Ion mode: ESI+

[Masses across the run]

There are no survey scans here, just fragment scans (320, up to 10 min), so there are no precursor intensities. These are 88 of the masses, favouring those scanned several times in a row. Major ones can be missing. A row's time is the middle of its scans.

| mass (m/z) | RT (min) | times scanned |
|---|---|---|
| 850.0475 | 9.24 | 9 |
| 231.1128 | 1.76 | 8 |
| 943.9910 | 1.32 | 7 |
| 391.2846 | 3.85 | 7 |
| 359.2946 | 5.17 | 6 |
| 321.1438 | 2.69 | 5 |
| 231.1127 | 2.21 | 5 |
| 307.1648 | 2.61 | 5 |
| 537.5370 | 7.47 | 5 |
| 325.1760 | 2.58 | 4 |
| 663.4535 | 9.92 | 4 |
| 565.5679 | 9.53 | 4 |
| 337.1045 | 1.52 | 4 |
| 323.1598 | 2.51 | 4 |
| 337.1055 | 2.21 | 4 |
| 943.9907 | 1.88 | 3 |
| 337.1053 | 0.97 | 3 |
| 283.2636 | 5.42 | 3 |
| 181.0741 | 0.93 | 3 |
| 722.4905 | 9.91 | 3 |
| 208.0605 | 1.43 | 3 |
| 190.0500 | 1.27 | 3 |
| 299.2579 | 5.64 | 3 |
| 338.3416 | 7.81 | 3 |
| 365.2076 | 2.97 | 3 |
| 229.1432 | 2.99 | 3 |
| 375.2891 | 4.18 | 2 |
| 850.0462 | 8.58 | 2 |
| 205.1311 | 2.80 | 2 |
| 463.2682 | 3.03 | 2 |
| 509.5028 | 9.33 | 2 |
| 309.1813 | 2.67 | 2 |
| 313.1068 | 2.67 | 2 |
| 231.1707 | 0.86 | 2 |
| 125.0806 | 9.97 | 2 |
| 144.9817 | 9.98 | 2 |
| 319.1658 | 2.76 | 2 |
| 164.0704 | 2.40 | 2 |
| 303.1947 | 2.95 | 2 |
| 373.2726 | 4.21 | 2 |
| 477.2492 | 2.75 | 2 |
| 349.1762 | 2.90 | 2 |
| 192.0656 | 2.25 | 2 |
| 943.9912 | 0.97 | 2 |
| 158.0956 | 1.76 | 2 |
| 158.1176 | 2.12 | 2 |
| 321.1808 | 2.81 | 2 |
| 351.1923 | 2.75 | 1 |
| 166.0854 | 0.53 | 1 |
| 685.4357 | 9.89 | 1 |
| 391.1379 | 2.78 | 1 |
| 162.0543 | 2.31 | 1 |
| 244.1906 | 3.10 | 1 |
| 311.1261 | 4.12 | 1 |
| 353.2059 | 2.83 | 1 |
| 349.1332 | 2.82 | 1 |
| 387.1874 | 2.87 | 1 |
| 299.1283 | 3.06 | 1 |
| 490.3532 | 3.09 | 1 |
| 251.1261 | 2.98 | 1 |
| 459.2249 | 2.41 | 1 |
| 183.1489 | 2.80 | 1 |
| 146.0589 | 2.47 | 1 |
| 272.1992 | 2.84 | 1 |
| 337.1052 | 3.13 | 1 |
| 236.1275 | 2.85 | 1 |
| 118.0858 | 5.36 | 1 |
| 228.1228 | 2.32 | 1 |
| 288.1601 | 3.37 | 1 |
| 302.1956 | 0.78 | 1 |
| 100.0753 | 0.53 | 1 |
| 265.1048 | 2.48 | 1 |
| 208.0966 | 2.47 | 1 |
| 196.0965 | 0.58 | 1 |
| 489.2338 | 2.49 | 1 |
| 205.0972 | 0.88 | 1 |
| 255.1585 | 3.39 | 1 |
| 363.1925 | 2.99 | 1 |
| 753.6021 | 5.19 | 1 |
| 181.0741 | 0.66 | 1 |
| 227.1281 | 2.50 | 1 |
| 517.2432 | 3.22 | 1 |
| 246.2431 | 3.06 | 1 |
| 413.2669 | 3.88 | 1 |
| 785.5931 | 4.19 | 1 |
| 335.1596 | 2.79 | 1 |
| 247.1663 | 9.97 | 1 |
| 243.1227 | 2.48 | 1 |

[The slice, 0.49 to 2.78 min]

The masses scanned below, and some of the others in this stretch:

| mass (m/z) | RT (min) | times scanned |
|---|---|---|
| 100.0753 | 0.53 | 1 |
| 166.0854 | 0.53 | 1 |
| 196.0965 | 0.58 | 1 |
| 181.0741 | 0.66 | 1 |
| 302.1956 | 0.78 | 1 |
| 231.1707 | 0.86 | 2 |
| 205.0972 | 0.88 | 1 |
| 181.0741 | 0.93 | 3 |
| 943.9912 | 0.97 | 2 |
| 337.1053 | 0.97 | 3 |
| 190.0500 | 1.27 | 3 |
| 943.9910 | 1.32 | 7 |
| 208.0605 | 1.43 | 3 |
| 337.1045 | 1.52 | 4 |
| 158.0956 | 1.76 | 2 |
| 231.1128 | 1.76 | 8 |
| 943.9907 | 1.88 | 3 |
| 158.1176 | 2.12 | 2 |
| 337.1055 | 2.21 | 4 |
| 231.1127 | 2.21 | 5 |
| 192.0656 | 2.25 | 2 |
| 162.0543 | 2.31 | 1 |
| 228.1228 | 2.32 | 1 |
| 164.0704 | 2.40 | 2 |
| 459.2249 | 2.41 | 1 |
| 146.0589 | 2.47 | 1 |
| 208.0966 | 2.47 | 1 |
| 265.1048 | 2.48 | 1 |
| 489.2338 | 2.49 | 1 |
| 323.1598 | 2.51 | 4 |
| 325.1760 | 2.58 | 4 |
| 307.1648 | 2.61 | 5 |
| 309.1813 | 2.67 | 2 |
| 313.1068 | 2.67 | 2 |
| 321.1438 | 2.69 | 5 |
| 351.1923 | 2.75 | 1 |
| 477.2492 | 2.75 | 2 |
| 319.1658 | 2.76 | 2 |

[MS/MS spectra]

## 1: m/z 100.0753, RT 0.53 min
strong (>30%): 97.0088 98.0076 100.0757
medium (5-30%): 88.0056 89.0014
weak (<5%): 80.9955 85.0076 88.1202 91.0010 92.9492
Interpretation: Best ion formula, uncertain: C5H10NO+. Possibly formed in the source. Some main peaks are unassigned, so the spectrum may be mixed.

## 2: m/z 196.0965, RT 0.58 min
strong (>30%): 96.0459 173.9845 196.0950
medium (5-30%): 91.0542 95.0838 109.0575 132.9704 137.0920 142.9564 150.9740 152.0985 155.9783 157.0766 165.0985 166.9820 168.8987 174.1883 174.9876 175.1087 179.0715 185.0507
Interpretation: Best ion formula, uncertain: C10H14NO3+.

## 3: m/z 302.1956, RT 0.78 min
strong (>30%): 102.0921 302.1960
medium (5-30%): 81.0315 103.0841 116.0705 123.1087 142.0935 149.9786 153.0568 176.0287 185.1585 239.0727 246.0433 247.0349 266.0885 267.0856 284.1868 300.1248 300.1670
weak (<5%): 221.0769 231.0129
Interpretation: Best ion formula, uncertain: C15H28NO5+. This scan alone may not settle the call.

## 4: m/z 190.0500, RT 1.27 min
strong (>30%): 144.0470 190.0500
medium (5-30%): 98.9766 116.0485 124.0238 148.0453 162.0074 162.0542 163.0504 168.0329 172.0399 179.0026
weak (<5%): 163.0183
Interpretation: C10H8NO3+; most likely C10H7NO3 as [M+H]+. No structure assigned.

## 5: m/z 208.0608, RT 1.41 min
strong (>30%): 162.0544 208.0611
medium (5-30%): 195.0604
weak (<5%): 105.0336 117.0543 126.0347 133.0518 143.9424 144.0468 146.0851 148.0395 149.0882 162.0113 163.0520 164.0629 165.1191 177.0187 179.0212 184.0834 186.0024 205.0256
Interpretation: C10H10NO4+; most likely C10H9NO4 as [M+H]+. No structure assigned.
Peak assignments: m/z 208.0611 C10H10NO4+ (precursor) | m/z 177.0187 C9H5O4+ | m/z 162.0544 C9H8NO2+

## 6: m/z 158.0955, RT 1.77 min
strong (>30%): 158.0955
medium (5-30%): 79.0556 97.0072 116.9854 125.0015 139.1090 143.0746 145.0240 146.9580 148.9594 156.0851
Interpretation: Best ion formula, uncertain: C11H12N+. This scan alone may not settle the call.

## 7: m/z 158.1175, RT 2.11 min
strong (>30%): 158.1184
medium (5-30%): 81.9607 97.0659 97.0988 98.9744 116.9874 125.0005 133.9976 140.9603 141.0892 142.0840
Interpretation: Best ion formula, uncertain: C8H16NO2+.

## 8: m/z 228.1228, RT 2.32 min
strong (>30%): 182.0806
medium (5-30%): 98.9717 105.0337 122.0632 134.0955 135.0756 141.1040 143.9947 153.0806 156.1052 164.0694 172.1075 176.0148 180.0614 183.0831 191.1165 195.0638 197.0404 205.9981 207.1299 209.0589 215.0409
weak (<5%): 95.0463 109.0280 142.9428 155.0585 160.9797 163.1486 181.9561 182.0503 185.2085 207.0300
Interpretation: C11H18NO4+; most likely C11H17NO4 as [M+H]+. No structure assigned.
Peak assignments: m/z 182.0806 C9H12NO3+ | m/z 164.0694 C9H10NO2+ | m/z 134.0955 C9H12N+ | m/z 109.0280 C6H5O2+ | m/z 105.0337 C7H5O+

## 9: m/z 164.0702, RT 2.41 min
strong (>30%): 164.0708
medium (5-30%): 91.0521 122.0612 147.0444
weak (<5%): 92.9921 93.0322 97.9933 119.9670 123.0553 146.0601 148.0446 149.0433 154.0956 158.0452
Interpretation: C9H10NO2+; most likely C9H9NO2 as [M+H]+. No structure assigned.

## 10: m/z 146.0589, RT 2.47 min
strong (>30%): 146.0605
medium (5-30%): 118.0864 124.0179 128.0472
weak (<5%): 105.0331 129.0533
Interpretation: Best ion formula, uncertain: C9H8NO+. This scan alone may not settle the call.

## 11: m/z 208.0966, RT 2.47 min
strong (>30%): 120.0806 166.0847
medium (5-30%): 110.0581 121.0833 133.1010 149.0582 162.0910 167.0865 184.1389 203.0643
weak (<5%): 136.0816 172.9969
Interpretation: Composition C11H14NO3+; not identified further. Likely class: Carboxylic acids and derivatives. This scan alone may not settle the call.
Peak assignments: m/z 162.0910 C10H12NO+ | m/z 133.1010 C10H13+ | m/z 120.0806 C8H10N+

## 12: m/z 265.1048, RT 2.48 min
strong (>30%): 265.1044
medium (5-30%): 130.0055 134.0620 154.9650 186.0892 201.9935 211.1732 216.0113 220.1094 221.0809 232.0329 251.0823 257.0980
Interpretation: Composition C12H18NaO5+; not identified further. This ion alone may not settle the call.

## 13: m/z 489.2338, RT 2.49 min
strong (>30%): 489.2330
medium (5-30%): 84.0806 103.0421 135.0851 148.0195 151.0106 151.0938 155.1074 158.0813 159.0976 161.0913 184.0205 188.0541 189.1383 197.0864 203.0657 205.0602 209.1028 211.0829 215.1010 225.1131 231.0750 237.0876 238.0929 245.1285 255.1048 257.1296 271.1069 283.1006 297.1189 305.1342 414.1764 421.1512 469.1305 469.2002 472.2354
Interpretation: Low-mass fragments fit 161.0913 C6H13N2O3+, 155.1074 C9H15O2+, 84.0806 C5H10N+. Possible markers: 84.0806 (lysine or pipecolate immonium). No formula scored well. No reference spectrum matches.

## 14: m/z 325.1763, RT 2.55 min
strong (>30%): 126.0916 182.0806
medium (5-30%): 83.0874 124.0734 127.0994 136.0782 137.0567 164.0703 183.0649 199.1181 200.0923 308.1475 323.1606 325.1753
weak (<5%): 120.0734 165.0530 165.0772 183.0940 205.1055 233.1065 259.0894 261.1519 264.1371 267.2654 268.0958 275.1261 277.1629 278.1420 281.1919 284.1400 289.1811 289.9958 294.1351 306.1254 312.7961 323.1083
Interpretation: Best ion formula, uncertain: C16H25N2O5+.
Peak assignments: m/z 325.1753 C16H25N2O5+ (precursor) | m/z 308.1475 C16H22NO5+ | m/z 200.0923 C9H14NO4+ | m/z 183.0649 C9H11O4+ | m/z 182.0806 C9H12NO3+ | m/z 164.0703 C9H10NO2+ | m/z 137.0567 C3H9N2O4+ | m/z 126.0916 C7H12NO+

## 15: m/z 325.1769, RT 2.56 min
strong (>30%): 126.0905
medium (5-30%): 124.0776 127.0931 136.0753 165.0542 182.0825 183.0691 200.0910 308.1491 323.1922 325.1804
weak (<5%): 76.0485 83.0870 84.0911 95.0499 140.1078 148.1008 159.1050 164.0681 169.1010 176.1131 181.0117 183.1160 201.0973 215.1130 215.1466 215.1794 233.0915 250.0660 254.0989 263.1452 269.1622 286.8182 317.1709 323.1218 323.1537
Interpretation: C16H25N2O5+; most likely C16H24N2O5 as [M+H]+. No structure assigned. This scan alone may not settle the call.
Peak assignments: m/z 308.1491 C16H22NO5+ | m/z 200.0910 C9H14NO4+ | m/z 165.0542 C9H9O3+ | m/z 136.0753 C8H10NO+ | m/z 126.0905 C7H12NO+

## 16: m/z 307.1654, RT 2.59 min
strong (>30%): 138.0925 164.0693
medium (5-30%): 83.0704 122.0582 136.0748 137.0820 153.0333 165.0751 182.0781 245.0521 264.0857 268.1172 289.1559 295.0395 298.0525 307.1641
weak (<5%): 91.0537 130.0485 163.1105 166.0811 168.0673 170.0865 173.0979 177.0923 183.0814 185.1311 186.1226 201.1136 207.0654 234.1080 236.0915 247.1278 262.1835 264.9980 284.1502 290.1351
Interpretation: C16H23N2O4+; most likely C16H22N2O4 as [M+H]+. No structure assigned.
Peak assignments: m/z 307.1641 C16H23N2O4+ (precursor) | m/z 289.1559 C16H21N2O3+ | m/z 236.0915 C12H14NO4+ | m/z 185.1311 C14H17+ | m/z 164.0693 C9H10NO2+ | m/z 163.1105 C11H15O+ | m/z 136.0748 C8H10NO+ | m/z 91.0537 C7H7+

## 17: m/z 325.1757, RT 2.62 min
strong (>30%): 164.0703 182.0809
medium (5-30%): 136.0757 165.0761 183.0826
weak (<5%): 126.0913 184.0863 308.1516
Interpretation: C16H25N2O5+; most likely C16H24N2O5 as [M+H]+. No structure assigned. This scan alone may not settle the call.
Peak assignments: m/z 182.0809 C9H12NO3+ | m/z 164.0703 C9H10NO2+ | m/z 136.0757 C8H10NO+ | m/z 126.0913 C7H12NO+

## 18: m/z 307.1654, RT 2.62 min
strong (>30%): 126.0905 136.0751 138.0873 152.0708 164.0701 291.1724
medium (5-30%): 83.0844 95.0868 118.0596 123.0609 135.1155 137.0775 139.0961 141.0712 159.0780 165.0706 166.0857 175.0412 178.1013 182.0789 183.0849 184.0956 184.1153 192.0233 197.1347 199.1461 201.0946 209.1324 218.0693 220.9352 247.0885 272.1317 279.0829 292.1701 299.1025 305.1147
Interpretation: Best ion formula, uncertain: C16H23N2O4+. This scan alone may not settle the call.
Peak assignments: m/z 218.0693 C11H10N2O3+• | m/z 184.0956 C9H14NO3+ | m/z 166.0857 C9H12NO2+ | m/z 164.0701 C9H10NO2+ | m/z 152.0708 C8H10NO2+ | m/z 136.0751 C8H10NO+ | m/z 126.0905 C7H12NO+ | m/z 83.0844 C6H11+

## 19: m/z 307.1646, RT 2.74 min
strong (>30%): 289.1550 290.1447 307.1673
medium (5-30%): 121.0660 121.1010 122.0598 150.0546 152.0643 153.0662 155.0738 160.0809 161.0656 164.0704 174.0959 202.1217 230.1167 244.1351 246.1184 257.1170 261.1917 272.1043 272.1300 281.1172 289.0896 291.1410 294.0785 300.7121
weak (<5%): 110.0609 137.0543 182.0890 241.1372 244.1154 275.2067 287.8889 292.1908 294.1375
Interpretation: C16H23N2O4+; most likely C16H22N2O4 as [M+H]+. No structure assigned.
Peak assignments: m/z 307.1673 C16H23N2O4+ (precursor) | m/z 289.1550 C16H21N2O3+ | m/z 230.1167 C14H16NO2+ | m/z 202.1217 C13H16NO+ | m/z 164.0704 C9H10NO2+ | m/z 153.0662 C7H9N2O2+ | m/z 150.0546 C8H8NO2+ | m/z 122.0598 C7H8NO+ | m/z 121.1010 C9H13+ | m/z 110.0609 C6H8NO+

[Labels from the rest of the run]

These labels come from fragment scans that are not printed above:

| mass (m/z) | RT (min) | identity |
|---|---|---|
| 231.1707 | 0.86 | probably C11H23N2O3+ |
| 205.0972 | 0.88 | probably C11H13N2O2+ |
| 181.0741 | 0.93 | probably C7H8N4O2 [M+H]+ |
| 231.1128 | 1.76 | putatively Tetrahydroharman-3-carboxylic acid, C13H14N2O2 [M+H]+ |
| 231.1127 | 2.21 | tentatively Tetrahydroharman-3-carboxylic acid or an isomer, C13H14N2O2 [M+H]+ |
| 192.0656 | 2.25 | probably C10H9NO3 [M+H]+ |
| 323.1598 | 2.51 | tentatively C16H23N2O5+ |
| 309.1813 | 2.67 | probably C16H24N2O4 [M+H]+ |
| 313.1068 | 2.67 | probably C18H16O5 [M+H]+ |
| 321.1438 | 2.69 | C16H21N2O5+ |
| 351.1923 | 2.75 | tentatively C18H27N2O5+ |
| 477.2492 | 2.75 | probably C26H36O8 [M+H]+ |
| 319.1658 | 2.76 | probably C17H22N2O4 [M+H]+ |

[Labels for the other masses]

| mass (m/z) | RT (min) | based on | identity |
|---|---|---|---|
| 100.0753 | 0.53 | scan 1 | tentatively C5H10NO+ (the spectrum may be mixed) |
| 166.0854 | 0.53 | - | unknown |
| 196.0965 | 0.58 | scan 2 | tentatively C10H14NO3+ |
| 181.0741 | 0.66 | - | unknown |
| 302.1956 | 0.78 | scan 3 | tentatively C15H28NO5+ |
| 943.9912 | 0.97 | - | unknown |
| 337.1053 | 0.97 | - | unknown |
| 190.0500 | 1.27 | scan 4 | probably C10H7NO3 [M+H]+ |
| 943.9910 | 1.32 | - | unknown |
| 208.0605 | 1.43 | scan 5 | probably C10H9NO4 [M+H]+ |
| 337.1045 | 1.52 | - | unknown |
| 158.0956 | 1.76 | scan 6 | tentatively C11H12N+ |
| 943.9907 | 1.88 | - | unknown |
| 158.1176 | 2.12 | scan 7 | tentatively C8H16NO2+ |
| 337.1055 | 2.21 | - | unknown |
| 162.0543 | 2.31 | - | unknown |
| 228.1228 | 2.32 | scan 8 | probably C11H17NO4 [M+H]+ |
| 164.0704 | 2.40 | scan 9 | probably C9H9NO2 [M+H]+ |
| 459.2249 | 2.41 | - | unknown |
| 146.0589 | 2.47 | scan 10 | tentatively C9H8NO+ |
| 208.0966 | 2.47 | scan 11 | probably C11H14NO3+ |
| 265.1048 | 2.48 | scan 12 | probably C12H18NaO5+ |
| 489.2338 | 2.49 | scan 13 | unknown |
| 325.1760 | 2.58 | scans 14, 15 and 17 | probably C16H24N2O5 [M+H]+ |
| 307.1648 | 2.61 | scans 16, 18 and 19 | probably C16H22N2O4 [M+H]+ |